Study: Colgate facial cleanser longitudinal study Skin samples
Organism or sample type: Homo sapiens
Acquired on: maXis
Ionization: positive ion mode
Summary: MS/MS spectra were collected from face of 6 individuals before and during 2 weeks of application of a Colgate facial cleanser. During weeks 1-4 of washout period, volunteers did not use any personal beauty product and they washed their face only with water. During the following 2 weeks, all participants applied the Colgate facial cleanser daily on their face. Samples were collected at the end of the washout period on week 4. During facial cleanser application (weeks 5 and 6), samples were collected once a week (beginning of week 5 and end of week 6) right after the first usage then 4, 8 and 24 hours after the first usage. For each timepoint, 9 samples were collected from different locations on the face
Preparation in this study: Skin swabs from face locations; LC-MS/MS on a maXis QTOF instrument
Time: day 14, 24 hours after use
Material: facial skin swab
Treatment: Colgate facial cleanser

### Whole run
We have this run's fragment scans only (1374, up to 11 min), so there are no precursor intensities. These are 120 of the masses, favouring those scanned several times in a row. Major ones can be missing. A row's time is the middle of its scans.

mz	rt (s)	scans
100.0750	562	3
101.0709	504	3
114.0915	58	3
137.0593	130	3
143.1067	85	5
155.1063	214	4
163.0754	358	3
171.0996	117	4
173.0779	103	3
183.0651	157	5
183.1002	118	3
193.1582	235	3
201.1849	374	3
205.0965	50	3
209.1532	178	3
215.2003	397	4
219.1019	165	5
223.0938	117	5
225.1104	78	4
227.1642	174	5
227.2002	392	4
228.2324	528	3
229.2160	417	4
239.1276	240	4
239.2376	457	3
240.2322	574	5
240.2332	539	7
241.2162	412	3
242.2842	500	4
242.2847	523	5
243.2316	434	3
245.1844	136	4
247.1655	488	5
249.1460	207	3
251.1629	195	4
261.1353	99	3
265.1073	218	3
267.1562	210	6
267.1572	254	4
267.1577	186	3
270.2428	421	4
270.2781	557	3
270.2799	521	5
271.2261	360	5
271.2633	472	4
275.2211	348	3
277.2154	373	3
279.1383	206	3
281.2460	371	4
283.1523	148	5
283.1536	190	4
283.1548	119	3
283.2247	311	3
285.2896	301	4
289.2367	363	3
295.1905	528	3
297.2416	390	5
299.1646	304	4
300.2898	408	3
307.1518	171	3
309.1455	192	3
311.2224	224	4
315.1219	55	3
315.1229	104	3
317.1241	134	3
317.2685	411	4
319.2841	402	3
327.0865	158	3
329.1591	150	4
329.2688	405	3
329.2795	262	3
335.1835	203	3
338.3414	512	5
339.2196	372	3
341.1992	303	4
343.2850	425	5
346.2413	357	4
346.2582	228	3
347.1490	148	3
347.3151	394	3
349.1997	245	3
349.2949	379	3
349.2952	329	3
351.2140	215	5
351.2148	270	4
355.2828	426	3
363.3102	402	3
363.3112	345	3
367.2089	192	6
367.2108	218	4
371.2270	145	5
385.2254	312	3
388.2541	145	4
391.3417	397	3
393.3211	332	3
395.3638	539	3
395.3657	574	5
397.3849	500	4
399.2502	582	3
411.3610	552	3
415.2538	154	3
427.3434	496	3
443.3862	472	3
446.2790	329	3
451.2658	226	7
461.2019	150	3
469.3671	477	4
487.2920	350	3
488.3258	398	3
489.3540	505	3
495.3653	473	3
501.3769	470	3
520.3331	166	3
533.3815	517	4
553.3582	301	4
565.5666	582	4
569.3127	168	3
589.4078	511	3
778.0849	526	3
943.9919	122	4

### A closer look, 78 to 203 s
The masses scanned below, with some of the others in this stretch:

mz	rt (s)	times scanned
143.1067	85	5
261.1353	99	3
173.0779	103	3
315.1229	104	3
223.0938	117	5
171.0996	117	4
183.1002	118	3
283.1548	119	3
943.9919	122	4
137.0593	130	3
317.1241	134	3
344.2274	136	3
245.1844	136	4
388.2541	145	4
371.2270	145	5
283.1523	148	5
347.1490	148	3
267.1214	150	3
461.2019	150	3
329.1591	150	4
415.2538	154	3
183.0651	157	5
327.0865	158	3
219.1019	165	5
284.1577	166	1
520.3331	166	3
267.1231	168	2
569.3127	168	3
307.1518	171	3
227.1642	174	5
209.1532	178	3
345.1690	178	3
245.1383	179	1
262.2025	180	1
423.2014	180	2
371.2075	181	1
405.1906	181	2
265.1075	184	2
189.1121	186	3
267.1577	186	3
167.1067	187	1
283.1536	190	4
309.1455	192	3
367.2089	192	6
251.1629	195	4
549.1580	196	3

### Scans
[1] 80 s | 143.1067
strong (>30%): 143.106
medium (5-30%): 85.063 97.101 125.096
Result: Ion C8H15O2+, likely [M+H]+ of C8H14O2; structure open. Confidence 0.91.
Fragment ions: 143.106 = C8H15O2+ (precursor) | 125.096 = C8H13O+ loss of H2O | 97.101 = C7H13+ loss of CH2O2
Possible structures for C8H14O2 [M+H]+ (probability): 1-(2-methyloxolan-2-yl)propan-1-one, CCC(=O)C1(C)CCCO1: 15% | 3-methyl-1,4-dioxaspiro[4.4]nonane, CC1COC2(CCCC2)O1: 9% | CCCC1CCCC(=O)O1: 9% | gamma-Octanolactone, CCCCC1CCC(=O)O1: 5% | other: 62%

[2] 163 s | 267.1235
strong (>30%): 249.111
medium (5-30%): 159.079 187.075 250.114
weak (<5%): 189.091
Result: Ion C14H19O5+, likely [M+H]+ of C14H18O5; structure open. Confidence 0.97.
Fragment ions: 249.111 = C14H17O4+ loss of H2O | 189.091 = C12H13O2+ loss of C2H6O3 | 187.075 = C12H11O2+

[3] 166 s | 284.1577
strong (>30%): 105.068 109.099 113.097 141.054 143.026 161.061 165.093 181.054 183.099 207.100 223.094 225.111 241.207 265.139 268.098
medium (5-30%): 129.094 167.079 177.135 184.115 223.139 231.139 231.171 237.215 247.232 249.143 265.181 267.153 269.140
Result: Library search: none. No formula scored well.

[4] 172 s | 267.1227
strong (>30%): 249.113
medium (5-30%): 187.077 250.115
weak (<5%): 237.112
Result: Composition C14H19O5+; not identified further. Confidence 1.00.
Fragment ions: 249.113 = C14H17O4+ loss of H2O | 237.112 = C13H17O4+ loss of CH2O

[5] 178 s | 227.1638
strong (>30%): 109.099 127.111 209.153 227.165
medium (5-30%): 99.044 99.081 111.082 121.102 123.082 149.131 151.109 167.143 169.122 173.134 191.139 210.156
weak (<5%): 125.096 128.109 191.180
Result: Ion C13H23O3+, likely [M+H]+ of C13H22O3; structure open. Confidence 0.86.
Fragment ions: 227.165 = C13H23O3+ (precursor) | 209.153 = C13H21O2+ loss of H2O | 169.122 = C10H17O2+ loss of C3H6O | 167.143 = C11H19O+ loss of C2H4O2 | 149.131 = C11H17+ loss of C2H6O3 | 127.111 = C8H15O+ loss of C5H8O2 | 125.096 = C8H13O+ loss of C5H10O2 | 121.102 = C9H13+ loss of C4H10O3 | 99.081 = C6H11O+ loss of C7H12O2 | 99.044 = C5H7O2+ loss of C8H16O
Possible structures for C13H22O3 [M+H]+ (probability): 6,6-dimethyl-2,5,10-undecanetrione, CC(=O)CCCC(C)(C)C(=O)CCC(C)=O: 19% | other: 81%

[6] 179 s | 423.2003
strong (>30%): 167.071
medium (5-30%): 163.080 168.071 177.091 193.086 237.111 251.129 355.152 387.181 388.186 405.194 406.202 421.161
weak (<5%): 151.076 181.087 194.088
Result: [M+H]+ of C22H30O8; best candidate, uncertain: 5,5'-Dimethoxysecoisolariciresinol, COc1cc(CC(CO)C(CO)Cc2cc(OC)c(O)c(OC)c2)cc(OC)c1O. Confidence 0.55. Likely class: Dibenzylbutane lignans.
Fragment ions: 387.181 = C22H27O6+ loss of 2 H2O | 355.152 = C21H23O5+ | 251.129 = C14H19O4+ loss of C8H12O4 | 237.111 = C13H17O4+ loss of C9H14O4 | 193.086 = C11H13O3+ | 181.087 = C10H13O3+ | 177.091 = C11H13O2+ | 167.071 = C9H11O3+ | 151.076 = C9H11O2+
Possible structures for C22H30O8 [M+H]+ (probability): 5,5'-Dimethoxysecoisolariciresinol, COc1cc(CC(CO)C(CO)Cc2cc(OC)c(O)c(OC)c2)cc(OC)c1O: 55% | other: 45%

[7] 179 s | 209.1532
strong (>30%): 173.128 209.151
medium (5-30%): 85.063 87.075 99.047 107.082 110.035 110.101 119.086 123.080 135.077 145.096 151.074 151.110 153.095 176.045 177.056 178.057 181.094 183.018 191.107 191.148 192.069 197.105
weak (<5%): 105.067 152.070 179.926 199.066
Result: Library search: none. No formula scored well. By mass alone: 119.086 C9H11+.

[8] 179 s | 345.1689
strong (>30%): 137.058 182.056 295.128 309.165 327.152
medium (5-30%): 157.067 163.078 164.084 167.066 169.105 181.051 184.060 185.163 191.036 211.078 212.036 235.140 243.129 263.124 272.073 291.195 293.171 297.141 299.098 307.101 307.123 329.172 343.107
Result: Ion C20H25O5+, likely [M+H]+ of C20H24O5; structure open. Some main peaks are unassigned, so the spectrum may be mixed.

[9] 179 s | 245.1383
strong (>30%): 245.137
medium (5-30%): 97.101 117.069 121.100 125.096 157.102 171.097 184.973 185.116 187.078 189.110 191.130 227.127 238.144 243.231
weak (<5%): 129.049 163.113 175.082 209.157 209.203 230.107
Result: Best ion formula, uncertain: C12H21O5+.

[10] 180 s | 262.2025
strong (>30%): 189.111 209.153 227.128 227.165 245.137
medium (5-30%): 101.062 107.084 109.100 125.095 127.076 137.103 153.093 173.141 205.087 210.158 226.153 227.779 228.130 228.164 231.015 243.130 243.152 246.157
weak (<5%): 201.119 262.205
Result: Composition C13H28NO4+; not identified further. A better scan would help confirm this. Some main peaks are unassigned, so the spectrum may be mixed.

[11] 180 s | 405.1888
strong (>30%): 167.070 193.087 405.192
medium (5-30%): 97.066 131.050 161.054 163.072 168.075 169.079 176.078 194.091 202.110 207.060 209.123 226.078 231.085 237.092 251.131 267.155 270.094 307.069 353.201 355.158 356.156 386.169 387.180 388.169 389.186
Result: Ion C22H29O7+, likely [M+H]+ of C22H28O7; structure open. Confidence 0.80.
Fragment ions: 405.192 = C22H29O7+ (precursor) | 387.180 = C22H27O6+ loss of H2O | 231.085 = C10H15O6+ loss of C12H14O | 193.087 = C11H13O3+ | 167.070 = C9H11O3+
Possible structures for C22H28O7 [M+H]+ (probability): COc1cc(CCC(=O)CC(O)CCc2cc(OC)c(O)c(OC)c2)ccc1O: 19% | other: 81%

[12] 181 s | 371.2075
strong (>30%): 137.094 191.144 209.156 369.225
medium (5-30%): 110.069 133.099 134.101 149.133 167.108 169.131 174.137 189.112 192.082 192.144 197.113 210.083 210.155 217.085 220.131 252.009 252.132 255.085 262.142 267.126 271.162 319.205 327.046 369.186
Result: Best ion formula, uncertain: C19H31O7+.

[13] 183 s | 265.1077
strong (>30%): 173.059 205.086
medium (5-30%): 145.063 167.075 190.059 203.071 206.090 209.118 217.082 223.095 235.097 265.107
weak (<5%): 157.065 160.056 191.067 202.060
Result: Composition C14H17O5+; not identified further. Confidence 1.00.
Fragment ions: 265.107 = C14H17O5+ (precursor) | 235.097 = C13H15O4+ loss of CH2O | 223.095 = C12H15O4+ loss of C2H2O | 209.118 = C12H17O3+ loss of C2O2 | 205.086 = C12H13O3+ loss of C2H4O2 | 203.071 = C12H11O3+ loss of C2H6O2 | 173.059 = C11H9O2+ loss of C3H8O3 | 157.065 = C11H9O+ loss of C3H8O4 | 145.063 = C10H9O+ loss of C4H8O4

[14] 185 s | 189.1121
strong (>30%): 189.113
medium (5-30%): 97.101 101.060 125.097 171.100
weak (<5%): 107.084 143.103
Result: Azelaic acid, C9H16O4, [M+H]+, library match (level 2). SMILES O=C(O)CCCCCCCC(=O)O Lipid shorthand: FA 9:1;O2.
Fragment ions: 189.113 = C9H17O4+ (precursor) | 125.097 = C8H13O+ loss of CH2O2 + H2O | 97.101 = C7H13+ loss of C2H4O4

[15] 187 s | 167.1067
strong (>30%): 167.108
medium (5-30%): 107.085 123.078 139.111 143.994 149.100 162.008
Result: Ion C10H15O2+, likely [M+H]+ of C10H14O2; structure open.

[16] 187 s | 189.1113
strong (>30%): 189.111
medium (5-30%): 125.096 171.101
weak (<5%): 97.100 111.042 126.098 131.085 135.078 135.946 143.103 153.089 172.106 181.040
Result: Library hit: Azelaic acid; C9H16O4; [M+H]+; O=C(O)CCCCCCCC(=O)O. Lipid shorthand: FA 9:1;O2.
Fragment ions: 189.111 = C9H17O4+ (precursor) | 171.101 = C9H15O3+ loss of H2O | 125.096 = C8H13O+ loss of CH2O2 + H2O | 97.100 = C7H13+ loss of C2H4O4

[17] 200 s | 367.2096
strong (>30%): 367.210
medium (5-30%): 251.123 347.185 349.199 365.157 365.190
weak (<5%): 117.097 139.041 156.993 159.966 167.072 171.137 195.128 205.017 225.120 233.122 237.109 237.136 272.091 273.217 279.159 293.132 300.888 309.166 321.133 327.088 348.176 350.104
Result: Best ion formula, uncertain: C18H32NaO6+. A better scan would help confirm this.

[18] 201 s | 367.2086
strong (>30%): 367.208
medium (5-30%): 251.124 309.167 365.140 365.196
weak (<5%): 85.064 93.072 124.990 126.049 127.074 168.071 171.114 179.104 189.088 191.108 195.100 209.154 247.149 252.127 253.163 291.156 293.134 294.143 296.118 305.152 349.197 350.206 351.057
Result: Best ion formula, uncertain: C18H32NaO6+. Confidence 0.82.
Fragment ions: 367.208 = C18H32NaO6+ (precursor) | 349.197 = C18H30NaO5+ loss of H2O | 293.134 = C14H22NaO5+ loss of C4H10O | 253.163 = C11H25O6+ loss of C7H7Na | 251.124 = C12H20NaO4+ loss of C6H12O2 | 209.154 = C13H21O2+ loss of C5H11NaO4 | 191.108 = C12H15O2+ | 189.088 = C10H14NaO2+ loss of C8H18O4 | 179.104 = C9H16NaO2+ loss of C9H16O4 | 127.074 = C5H12NaO2+ | 85.064 = C5H9O+

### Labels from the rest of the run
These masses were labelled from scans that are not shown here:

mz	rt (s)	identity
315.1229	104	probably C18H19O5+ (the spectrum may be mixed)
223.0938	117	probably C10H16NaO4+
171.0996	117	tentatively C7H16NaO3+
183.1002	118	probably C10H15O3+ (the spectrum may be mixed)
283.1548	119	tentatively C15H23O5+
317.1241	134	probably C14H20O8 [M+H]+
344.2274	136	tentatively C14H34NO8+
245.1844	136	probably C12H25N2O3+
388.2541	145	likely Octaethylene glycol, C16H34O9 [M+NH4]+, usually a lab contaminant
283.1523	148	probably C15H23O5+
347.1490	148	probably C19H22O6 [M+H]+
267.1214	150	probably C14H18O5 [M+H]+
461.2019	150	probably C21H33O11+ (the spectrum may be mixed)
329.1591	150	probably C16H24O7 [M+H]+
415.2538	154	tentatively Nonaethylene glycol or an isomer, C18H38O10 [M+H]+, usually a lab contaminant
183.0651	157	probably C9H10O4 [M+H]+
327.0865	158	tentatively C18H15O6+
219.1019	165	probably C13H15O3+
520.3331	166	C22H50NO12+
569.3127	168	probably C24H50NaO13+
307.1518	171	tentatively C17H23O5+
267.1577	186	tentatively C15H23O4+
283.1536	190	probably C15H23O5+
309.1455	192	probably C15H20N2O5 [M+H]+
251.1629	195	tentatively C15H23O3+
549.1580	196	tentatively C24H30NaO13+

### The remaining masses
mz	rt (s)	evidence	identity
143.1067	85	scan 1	probably C8H14O2 [M+H]+
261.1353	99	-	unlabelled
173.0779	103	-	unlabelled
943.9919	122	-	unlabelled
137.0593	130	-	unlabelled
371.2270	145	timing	probably [M+H]+ of the molecule that gives 388.2541 (likely Octaethylene glycol), usually a lab contaminant
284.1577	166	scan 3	unlabelled
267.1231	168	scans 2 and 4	probably C14H18O5 [M+H]+
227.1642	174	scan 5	probably C13H22O3 [M+H]+
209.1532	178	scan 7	unlabelled
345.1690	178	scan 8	probably C20H24O5 [M+H]+ (the spectrum may be mixed)
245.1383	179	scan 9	tentatively C12H21O5+
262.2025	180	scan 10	probably C13H28NO4+ (the spectrum may be mixed)
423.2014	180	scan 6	tentatively 5,5'-Dimethoxysecoisolariciresinol, C22H30O8 [M+H]+
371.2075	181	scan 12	tentatively C19H31O7+
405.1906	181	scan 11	probably C22H28O7 [M+H]+
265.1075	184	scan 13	C14H17O5+
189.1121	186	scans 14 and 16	putatively Azelaic acid, C9H16O4 [M+H]+
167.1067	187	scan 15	probably C10H14O2 [M+H]+
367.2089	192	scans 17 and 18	tentatively C18H32NaO6+

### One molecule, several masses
- At 145 s, 2 masses probably come from one molecule, likely Octaethylene glycol (C16H34O9), usually a lab contaminant: 388.2541 [M+NH4]+ and 371.2270 [M+H]+.